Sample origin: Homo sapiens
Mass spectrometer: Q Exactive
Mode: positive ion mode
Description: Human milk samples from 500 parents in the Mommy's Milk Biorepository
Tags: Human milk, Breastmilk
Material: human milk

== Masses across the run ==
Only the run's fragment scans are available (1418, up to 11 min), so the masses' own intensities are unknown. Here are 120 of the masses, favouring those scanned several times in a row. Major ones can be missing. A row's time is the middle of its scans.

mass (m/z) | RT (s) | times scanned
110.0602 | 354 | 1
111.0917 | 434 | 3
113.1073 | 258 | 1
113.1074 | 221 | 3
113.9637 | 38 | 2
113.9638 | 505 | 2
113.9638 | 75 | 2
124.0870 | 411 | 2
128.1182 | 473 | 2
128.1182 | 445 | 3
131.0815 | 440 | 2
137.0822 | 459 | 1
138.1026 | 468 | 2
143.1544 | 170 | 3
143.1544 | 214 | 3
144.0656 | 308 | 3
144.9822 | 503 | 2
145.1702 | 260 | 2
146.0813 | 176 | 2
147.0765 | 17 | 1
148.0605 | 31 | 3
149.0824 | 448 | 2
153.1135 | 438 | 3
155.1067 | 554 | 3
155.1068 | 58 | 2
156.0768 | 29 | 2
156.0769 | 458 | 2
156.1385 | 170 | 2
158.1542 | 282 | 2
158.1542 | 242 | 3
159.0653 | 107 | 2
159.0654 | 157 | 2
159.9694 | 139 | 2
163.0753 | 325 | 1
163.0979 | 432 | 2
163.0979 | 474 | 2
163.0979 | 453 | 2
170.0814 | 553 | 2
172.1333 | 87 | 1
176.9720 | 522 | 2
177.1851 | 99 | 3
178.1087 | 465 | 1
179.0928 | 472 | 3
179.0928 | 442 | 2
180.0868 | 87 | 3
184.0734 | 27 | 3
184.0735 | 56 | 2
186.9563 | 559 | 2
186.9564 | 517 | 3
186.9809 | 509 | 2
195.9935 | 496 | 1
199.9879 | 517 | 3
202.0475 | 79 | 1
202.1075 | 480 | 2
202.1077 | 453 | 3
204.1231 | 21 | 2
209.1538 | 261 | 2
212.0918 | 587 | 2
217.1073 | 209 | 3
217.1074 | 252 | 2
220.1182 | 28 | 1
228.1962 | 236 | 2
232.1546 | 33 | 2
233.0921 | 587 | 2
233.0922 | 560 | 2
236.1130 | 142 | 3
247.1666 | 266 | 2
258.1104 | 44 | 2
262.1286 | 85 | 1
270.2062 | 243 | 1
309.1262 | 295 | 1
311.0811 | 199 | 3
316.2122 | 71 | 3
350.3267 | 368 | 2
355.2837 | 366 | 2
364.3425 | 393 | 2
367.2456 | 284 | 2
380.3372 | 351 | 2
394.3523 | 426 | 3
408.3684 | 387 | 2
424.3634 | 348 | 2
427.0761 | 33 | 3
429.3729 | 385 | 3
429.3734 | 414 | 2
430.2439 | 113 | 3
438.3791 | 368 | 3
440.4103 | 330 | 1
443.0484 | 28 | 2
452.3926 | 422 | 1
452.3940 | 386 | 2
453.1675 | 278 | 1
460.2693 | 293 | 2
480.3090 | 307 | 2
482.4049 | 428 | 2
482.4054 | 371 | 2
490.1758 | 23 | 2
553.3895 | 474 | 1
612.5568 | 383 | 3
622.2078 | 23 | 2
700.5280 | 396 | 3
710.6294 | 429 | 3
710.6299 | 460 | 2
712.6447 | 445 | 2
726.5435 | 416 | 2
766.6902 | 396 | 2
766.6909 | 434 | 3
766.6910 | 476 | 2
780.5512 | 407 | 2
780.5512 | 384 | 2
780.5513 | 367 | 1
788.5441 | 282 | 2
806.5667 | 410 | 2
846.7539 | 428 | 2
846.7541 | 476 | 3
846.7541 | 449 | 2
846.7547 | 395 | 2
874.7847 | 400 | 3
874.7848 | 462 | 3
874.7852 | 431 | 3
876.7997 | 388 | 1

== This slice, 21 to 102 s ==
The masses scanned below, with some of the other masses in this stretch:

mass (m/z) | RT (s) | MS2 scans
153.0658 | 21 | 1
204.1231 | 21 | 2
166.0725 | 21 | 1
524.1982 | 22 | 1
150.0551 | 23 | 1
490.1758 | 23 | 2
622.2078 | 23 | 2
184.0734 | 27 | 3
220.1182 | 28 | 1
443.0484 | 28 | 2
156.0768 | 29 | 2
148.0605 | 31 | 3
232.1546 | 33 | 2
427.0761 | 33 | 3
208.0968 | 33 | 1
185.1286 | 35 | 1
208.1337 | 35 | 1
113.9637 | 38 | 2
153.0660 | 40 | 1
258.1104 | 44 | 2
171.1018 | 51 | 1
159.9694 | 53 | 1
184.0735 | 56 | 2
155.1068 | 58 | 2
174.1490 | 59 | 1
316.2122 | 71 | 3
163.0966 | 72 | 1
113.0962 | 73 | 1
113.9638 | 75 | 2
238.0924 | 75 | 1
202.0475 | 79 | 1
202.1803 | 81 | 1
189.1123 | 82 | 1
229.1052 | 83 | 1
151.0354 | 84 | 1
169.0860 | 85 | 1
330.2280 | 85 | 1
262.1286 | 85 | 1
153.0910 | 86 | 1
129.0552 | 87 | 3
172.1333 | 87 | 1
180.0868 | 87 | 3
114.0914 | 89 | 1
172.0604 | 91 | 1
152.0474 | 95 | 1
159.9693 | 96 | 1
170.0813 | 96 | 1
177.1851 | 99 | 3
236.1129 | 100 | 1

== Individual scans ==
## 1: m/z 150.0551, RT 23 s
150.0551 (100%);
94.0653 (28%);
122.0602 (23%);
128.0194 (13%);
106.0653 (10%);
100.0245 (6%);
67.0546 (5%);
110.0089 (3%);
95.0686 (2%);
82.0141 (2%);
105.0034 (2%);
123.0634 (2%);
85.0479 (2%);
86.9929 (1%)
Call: Ion formula C8H8NO2+; adduct and structure open.
Peak assignments:
- m/z 67.0546 C5H7+ loss of C3HNO2
- m/z 94.0653 C6H8N+ loss of C2O2
- m/z 106.0653 C7H8N+ loss of CO2
- m/z 122.0602 C7H8NO+ loss of CO
- m/z 150.0551 C8H8NO2+ (precursor)
Structure candidates for C8H9NO3 [M+H-H2O]+, most likely first:
- Pyridoxal, Cc1ncc(CO)c(C=O)c1O, p=0.22
- none of these, p=0.78

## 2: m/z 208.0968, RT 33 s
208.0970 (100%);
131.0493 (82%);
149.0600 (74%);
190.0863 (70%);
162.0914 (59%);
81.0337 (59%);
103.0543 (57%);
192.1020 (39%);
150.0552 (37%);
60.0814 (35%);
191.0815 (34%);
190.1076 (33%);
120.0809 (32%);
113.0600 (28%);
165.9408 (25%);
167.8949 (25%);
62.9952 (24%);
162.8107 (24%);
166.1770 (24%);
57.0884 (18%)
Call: Ion formula C11H14NO3+; adduct and structure open.
Peak assignments:
- m/z 60.0814 C3H10N+
- m/z 81.0337 C5H5O+
- m/z 103.0543 C8H7+
- m/z 113.0600 C6H9O2+ loss of C5H5NO
- m/z 120.0809 C8H10N+ loss of C3H4O3
- m/z 131.0493 C9H7O+ loss of C2H7NO2
- m/z 149.0600 C9H9O2+ loss of C2H5NO
- m/z 150.0552 C8H8NO2+ loss of C3H6O
- m/z 162.0914 C10H12NO+ loss of CH2O2
- m/z 190.0863 C11H12NO2+ loss of H2O
- m/z 208.0970 C11H14NO3+ (precursor)

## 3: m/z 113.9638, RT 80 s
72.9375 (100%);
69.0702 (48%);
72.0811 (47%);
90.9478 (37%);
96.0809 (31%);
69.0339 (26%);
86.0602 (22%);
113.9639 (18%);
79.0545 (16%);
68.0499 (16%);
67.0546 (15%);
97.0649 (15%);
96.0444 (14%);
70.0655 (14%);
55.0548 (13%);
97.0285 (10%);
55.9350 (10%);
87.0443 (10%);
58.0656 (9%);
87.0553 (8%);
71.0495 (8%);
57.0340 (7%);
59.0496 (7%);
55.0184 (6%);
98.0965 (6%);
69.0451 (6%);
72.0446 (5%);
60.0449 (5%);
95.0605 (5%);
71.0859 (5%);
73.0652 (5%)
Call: Probably not a sample metabolite as such: iron adduct ion, FeC2H4NO+. A better scan would help confirm this.

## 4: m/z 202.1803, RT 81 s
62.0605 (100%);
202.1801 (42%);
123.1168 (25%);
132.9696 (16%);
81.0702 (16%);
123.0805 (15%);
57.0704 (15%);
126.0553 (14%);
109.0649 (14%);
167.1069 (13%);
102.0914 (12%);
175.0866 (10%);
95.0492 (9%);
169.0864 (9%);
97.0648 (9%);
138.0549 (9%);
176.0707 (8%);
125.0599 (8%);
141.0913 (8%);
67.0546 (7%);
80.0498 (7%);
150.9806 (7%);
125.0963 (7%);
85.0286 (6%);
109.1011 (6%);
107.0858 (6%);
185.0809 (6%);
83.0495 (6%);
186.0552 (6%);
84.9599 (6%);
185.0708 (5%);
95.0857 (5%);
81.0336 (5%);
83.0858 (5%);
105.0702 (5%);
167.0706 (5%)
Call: Ion C11H24NO2+, likely [M+H]+ of C11H23NO2; structure open.
Peak assignments:
- m/z 57.0704 C4H9+
- m/z 62.0605 C2H8NO+
- m/z 67.0546 C5H7+
- m/z 80.0498 C5H6N+
- m/z 81.0336 C5H5O+
- m/z 81.0702 C6H9+
- m/z 83.0495 C5H7O+
- m/z 83.0858 C6H11+
- m/z 85.0286 C4H5O2+
- m/z 95.0492 C6H7O+
- m/z 95.0857 C7H11+
- m/z 97.0648 C6H9O+
- m/z 102.0914 C5H12NO+
- m/z 105.0702 C8H9+
- m/z 107.0858 C8H11+
- m/z 109.0649 C7H9O+
- m/z 109.1011 C8H13+
- m/z 123.1168 C9H15+
- m/z 125.0963 C8H13O+
- m/z 202.1801 C11H24NO2+ (precursor)
Structure candidates for C11H23NO2 [M+H]+, most likely first:
- 4-Hydroxy-1-(2-hydroxyethyl)-2,2,6,6-tetramethylpiperidine, CC1(C)CC(O)CC(C)(C)N1CCO, p=0.21
- N-(2-hydroxyethyl)nonanamide, CCCCCCCCC(=O)NCCO, p=0.07
- none of these, p=0.72

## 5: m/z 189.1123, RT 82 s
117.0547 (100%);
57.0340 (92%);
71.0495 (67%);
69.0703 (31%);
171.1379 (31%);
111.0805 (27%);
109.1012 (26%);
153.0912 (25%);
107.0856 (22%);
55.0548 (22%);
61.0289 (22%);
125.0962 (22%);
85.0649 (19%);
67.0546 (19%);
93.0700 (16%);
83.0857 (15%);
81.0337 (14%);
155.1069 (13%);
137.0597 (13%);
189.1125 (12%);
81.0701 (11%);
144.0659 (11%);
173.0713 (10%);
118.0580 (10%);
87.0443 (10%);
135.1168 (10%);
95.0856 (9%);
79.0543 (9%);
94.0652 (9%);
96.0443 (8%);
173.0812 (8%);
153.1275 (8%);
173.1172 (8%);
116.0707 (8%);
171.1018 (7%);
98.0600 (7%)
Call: Ion C9H17O4+, likely [M+H]+ of C9H16O4; structure open.
Peak assignments:
- m/z 55.0548 C4H7+
- m/z 57.0340 C3H5O+
- m/z 61.0289 C2H5O2+
- m/z 67.0546 C5H7+
- m/z 69.0703 C5H9+
- m/z 71.0495 C4H7O+
- m/z 79.0543 C6H7+
- m/z 81.0337 C5H5O+
- m/z 81.0701 C6H9+
- m/z 83.0857 C6H11+
- m/z 85.0649 C5H9O+
- m/z 87.0443 C4H7O2+
- m/z 93.0700 C7H9+
- m/z 95.0856 C7H11+ loss of C2H6O4
- m/z 107.0856 C8H11+
- m/z 109.1012 C8H13+ loss of CH4O4
- m/z 111.0805 C7H11O+ loss of C2H6O3
- m/z 117.0547 C5H9O3+ loss of C4H8O
- m/z 125.0962 C8H13O+ loss of CH2O2 + H2O
- m/z 137.0597 C8H9O2+
- m/z 153.0912 C9H13O2+ loss of 2 H2O
- m/z 171.1018 C9H15O3+ loss of H2O
- m/z 173.0812 C8H13O4+ loss of CH4
- m/z 189.1125 C9H17O4+ (precursor)

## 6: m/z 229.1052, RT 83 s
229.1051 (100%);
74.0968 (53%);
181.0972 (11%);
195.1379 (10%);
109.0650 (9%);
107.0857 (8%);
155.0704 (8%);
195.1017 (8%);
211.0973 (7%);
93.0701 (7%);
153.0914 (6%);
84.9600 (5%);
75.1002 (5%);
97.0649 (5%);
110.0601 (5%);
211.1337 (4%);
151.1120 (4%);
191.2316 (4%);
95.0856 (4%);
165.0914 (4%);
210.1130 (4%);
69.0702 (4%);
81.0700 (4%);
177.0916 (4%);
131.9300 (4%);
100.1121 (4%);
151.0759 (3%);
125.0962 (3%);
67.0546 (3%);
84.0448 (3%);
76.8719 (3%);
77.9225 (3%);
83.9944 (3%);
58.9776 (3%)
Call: Best ion formula, uncertain: C9H18NaO5+. This spectrum alone may not be enough to confirm it.

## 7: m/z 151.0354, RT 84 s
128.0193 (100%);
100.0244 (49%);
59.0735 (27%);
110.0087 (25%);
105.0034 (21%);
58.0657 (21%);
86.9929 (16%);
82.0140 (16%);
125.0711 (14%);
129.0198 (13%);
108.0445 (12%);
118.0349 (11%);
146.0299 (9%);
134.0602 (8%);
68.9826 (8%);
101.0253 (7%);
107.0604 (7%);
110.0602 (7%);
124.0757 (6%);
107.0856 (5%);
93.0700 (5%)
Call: Not annotated.

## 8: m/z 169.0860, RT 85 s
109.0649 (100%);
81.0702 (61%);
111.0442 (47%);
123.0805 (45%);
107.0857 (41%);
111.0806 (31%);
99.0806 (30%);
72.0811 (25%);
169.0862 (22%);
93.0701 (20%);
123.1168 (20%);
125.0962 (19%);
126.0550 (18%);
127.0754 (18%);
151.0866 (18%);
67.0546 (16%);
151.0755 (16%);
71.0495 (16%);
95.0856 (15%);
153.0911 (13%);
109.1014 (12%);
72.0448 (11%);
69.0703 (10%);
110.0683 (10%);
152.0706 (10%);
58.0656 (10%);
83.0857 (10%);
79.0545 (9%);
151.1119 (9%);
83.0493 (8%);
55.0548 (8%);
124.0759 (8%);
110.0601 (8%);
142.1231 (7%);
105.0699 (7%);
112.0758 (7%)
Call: Ion C9H13O3+, likely [M+H]+ of C9H12O3; structure open. A better scan would help confirm this.
Peak assignments:
- m/z 55.0548 C4H7+
- m/z 67.0546 C5H7+
- m/z 69.0703 C5H9+
- m/z 71.0495 C4H7O+ loss of C5H6O2
- m/z 79.0545 C6H7+ loss of C3H6O3
- m/z 81.0702 C6H9+ loss of C3H4O3
- m/z 83.0493 C5H7O+ loss of C4H6O2
- m/z 83.0857 C6H11+ loss of C3H2O3
- m/z 93.0701 C7H9+ loss of C2H4O3
- m/z 95.0856 C7H11+ loss of C2H2O3
- m/z 99.0806 C6H11O+ loss of C3H2O2
- m/z 105.0699 C8H9+ loss of CH2O2 + H2O
- m/z 107.0857 C8H11+ loss of CH2O3
- m/z 109.0649 C7H9O+ loss of C2H4O2
- m/z 111.0442 C6H7O2+ loss of C3H6O
- m/z 111.0806 C7H11O+ loss of C2H2O2
- m/z 123.0805 C8H11O+ loss of CH2O2
- m/z 125.0962 C8H13O+ loss of CO2
- m/z 127.0754 C7H11O2+ loss of C2H2O
- m/z 151.0755 C9H11O2+ loss of H2O
- m/z 169.0862 C9H13O3+ (precursor)

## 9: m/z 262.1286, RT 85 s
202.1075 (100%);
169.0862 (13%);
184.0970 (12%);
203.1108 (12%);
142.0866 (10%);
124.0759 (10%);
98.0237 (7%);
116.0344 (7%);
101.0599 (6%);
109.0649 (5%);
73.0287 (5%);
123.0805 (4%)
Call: Ion C11H20NO6+, likely [M+H]+ of C11H19NO6; structure open. Class: Carboxylic acids and derivatives.
Peak assignments:
- m/z 73.0287 C3H5O2+
- m/z 98.0237 C4H4NO2+
- m/z 101.0599 C5H9O2+
- m/z 109.0649 C7H9O+
- m/z 116.0344 C4H6NO3+
- m/z 123.0805 C8H11O+
- m/z 124.0759 C7H10NO+
- m/z 142.0866 C7H12NO2+
- m/z 169.0862 C9H13O3+ loss of C2H7NO3
- m/z 184.0970 C9H14NO3+ loss of C2H6O3
- m/z 202.1075 C9H16NO4+ loss of C2H4O2
Structure candidates for C11H19NO6 [M+H]+, most likely first:
- CC(=O)OCC(C)(C)C(O)C(=O)NCCC(=O)O (in silico), p=0.12
- CC(=O)OC(=O)CCNC(=O)C(O)C(C)(C)CO, p=0.05
- none of these, p=0.83

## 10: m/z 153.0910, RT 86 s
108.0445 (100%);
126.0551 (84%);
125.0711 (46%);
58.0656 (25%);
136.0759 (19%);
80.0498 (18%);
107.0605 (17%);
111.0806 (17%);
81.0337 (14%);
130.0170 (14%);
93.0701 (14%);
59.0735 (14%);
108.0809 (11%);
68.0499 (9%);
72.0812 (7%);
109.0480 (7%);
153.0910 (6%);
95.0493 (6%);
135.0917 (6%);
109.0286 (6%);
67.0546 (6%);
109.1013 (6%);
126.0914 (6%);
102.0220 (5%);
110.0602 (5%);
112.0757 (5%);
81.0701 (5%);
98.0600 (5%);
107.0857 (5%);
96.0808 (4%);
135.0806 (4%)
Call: Ion C9H13O2+, likely [M+H]+ of C9H12O2; structure open. Some main peaks are unassigned, so the spectrum may be mixed.

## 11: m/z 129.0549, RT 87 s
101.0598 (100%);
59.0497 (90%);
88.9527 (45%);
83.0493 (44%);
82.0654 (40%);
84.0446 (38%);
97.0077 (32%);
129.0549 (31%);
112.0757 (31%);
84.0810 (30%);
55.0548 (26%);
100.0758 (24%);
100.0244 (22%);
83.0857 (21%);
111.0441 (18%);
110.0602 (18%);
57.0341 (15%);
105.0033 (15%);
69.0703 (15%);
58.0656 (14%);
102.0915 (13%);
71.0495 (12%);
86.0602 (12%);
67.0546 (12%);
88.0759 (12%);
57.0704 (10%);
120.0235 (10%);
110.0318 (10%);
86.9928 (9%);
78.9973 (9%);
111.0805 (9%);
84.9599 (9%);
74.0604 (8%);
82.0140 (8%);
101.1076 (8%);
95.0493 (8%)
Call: Losses from the precursor: H2O to 111.0441, CO to 101.0598, CH2O2 to 83.0493, C2H2O3 to 55.0548. By mass alone: 111.0441 C6H7O2+, 101.0598 C5H9O2+, 95.0493 C6H7O+, 84.0446 C4H6NO+, 83.0493 C5H7O+, 71.0495 C4H7O+, 69.0703 C5H9+, 67.0546 C5H7+, 59.0497 C3H7O+, 57.0704 C4H9+. Often a marker: 84.0446 (glutamate or glutamine fragment); isomers are possible.

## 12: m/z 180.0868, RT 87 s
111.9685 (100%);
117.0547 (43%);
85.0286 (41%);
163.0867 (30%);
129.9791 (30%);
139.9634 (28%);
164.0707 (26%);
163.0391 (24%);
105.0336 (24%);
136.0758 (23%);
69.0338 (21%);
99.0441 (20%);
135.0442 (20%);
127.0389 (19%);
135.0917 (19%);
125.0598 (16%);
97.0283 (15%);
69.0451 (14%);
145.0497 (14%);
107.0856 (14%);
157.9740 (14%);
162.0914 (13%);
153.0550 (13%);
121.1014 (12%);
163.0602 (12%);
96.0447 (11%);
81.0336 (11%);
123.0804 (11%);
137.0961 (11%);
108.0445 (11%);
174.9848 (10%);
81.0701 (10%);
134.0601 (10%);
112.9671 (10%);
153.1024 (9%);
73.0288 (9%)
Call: Best ion formula, uncertain: C6H14NO5+. Some main peaks are unassigned, so the spectrum may be mixed.

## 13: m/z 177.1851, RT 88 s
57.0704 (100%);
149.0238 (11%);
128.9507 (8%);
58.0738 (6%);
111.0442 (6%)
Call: Best ion formula, uncertain: C10H25O2+.
Peak assignments:
- m/z 57.0704 C4H9+

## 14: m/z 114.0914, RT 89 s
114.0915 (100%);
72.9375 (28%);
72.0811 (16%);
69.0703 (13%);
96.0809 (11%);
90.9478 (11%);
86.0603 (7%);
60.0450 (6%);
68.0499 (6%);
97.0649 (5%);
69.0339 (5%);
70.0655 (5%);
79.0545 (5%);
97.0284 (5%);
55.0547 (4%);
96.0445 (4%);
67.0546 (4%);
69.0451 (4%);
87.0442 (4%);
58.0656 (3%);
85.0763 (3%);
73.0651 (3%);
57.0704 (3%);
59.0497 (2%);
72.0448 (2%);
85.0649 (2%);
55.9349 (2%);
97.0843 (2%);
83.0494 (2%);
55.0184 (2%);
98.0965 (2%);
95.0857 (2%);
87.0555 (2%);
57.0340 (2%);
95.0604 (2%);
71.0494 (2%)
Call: Ion C6H12NO+, likely [M+H]+ of C6H11NO; structure open.
Peak assignments:
- m/z 55.0184 C3H3O+ loss of C3H9N
- m/z 55.0547 C4H7+ loss of C2H5NO
- m/z 57.0340 C3H5O+ loss of C3H7N
- m/z 57.0704 C4H9+ loss of C2H3NO
- m/z 58.0656 C3H8N+ loss of C3H4O
- m/z 59.0497 C3H7O+ loss of C3H5N
- m/z 60.0450 C2H6NO+ loss of C4H6
- m/z 67.0546 C5H7+ loss of CH5NO
- m/z 68.0499 C4H6N+ loss of C2H6O
- m/z 69.0339 C4H5O+ loss of C2H7N
- m/z 69.0703 C5H9+ loss of CH3NO
- m/z 70.0655 C4H8N+ loss of C2H4O
- m/z 71.0494 C4H7O+ loss of C2H5N
- m/z 72.0448 C3H6NO+ loss of C3H6
- m/z 72.0811 C4H10N+ loss of C2H2O
- m/z 73.0651 C4H9O+ loss of C2H3N
- m/z 79.0545 C6H7+ loss of H2O + NH3
- m/z 83.0494 C5H7O+ loss of CH5N
- m/z 85.0649 C5H9O+ loss of CH3N
- m/z 86.0603 C4H8NO+ loss of C2H4
- m/z 96.0809 C6H10N+ loss of H2O
- m/z 97.0649 C6H9O+ loss of NH3
- m/z 114.0915 C6H12NO+ (precursor)
Structure candidates for C6H11NO [M+H]+, most likely first:
- Caprolactam, OC1=NCCCCC1, p=0.13
- 3-iminohexan-2-one, CCCC(=N)C(C)=O, p=0.05
- none of these, p=0.82

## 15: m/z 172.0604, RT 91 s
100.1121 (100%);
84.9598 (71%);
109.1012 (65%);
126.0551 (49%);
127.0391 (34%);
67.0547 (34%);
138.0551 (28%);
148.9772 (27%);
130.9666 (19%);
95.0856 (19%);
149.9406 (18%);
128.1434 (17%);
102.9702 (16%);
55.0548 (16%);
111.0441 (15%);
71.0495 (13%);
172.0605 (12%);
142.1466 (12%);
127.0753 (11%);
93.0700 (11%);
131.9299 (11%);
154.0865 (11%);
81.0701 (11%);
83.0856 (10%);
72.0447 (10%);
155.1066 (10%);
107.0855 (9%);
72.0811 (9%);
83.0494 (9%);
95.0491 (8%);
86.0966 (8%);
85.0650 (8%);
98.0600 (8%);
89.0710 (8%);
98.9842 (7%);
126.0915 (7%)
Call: Ion formula C7H10NO4+; adduct and structure open. A better scan would help confirm this. Some main peaks are unassigned, so the spectrum may be mixed.

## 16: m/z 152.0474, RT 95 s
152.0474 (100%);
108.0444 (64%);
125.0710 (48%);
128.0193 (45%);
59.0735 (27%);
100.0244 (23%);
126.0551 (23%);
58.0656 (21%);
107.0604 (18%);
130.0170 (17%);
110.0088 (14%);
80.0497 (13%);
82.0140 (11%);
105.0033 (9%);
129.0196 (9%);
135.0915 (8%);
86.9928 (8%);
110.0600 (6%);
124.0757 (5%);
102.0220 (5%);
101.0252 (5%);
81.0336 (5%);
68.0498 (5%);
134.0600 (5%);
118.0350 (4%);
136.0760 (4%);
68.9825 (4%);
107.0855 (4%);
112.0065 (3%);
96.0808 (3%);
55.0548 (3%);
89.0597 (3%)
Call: Best ion formula, uncertain: C6H11KNO+. This ion alone may not settle the call. Some main peaks are unassigned, so the spectrum may be mixed.

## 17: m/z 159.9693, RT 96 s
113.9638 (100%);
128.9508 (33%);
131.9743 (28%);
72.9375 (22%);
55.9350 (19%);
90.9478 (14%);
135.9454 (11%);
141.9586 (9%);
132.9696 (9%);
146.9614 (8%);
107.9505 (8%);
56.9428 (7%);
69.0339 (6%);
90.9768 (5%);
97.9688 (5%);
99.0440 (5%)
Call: Reads as inorganic or metal-containing ion.

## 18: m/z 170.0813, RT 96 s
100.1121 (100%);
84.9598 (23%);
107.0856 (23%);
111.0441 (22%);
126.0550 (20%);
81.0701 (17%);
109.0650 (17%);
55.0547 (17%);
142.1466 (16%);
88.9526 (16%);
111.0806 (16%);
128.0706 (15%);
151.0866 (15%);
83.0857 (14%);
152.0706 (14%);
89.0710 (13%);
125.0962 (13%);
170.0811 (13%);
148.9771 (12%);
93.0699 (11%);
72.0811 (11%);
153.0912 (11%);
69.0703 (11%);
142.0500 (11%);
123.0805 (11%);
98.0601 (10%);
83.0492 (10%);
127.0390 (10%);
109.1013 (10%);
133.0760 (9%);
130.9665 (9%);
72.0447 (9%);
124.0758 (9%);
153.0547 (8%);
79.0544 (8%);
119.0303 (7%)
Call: Best ion formula, uncertain: C8H12NO3+.

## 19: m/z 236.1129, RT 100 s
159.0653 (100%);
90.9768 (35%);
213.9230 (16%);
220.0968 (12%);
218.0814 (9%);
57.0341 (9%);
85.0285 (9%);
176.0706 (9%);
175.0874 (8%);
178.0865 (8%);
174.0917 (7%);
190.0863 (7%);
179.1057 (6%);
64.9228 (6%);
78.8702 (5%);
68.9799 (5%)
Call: Likely triacetin, CC(=O)OCC(COC(C)=O)OC(C)=O (C9H14O6, [M+NH4]+). A better scan would help confirm this.
Peak assignments:
- m/z 57.0341 C3H5O+
- m/z 85.0285 C4H5O2+
- m/z 159.0653 C7H11O4+ loss of C2H7NO2
Structure candidates for C9H14O6 [M+NH4]+, most likely first:
- triacetin, CC(=O)OCC(COC(C)=O)OC(C)=O, p=0.80
- none of these, p=0.20

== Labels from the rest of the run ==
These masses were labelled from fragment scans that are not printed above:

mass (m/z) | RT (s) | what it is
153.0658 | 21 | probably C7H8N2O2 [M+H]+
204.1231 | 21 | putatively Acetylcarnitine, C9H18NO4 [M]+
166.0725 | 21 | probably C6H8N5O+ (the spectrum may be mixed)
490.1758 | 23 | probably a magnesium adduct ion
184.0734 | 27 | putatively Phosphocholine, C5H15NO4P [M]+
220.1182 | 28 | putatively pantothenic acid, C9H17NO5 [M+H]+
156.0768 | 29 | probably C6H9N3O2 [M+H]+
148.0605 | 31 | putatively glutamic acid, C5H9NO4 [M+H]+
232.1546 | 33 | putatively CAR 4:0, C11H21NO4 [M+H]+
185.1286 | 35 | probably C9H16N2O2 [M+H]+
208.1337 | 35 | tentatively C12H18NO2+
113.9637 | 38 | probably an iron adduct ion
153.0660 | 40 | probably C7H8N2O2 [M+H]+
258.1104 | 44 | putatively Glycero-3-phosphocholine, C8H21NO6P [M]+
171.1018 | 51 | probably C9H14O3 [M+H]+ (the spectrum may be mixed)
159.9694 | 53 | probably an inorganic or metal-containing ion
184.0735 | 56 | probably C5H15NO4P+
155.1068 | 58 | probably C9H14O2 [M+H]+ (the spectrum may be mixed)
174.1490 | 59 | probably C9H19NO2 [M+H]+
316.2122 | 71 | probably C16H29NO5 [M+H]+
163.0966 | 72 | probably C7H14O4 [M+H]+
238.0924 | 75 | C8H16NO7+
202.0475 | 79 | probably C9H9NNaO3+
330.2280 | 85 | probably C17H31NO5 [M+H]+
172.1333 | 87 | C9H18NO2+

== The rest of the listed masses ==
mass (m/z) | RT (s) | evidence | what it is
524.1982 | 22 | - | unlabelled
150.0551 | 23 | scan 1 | C8H8NO2+
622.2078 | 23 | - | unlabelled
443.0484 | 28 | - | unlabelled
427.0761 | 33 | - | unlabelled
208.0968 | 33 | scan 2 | C11H14NO3+
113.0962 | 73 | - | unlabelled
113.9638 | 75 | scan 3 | probably an iron adduct ion
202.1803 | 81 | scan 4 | probably C11H23NO2 [M+H]+
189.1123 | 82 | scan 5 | probably C9H16O4 [M+H]+
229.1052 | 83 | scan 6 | tentatively C9H18NaO5+
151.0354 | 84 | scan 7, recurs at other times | unlabelled (perhaps background, or a peak's tail)
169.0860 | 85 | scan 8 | probably C9H12O3 [M+H]+
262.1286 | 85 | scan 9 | probably C11H19NO6 [M+H]+
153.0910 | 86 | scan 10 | probably C9H12O2 [M+H]+ (the spectrum may be mixed)
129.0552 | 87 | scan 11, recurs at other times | unlabelled (perhaps background, or a peak's tail)
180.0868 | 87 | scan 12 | tentatively C6H14NO5+ (the spectrum may be mixed)
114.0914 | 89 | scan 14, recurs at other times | probably C6H11NO [M+H]+ (perhaps background, or a peak's tail)
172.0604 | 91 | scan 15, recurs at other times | probably C7H10NO4+ (the spectrum may be mixed) (perhaps background, or a peak's tail)
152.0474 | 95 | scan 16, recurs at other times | tentatively C6H11KNO+ (the spectrum may be mixed) (perhaps background, or a peak's tail)
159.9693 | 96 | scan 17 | probably an inorganic or metal-containing ion
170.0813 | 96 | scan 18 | tentatively C8H12NO3+
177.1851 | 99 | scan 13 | tentatively C10H25O2+
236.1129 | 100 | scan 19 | likely triacetin, C9H14O6 [M+NH4]+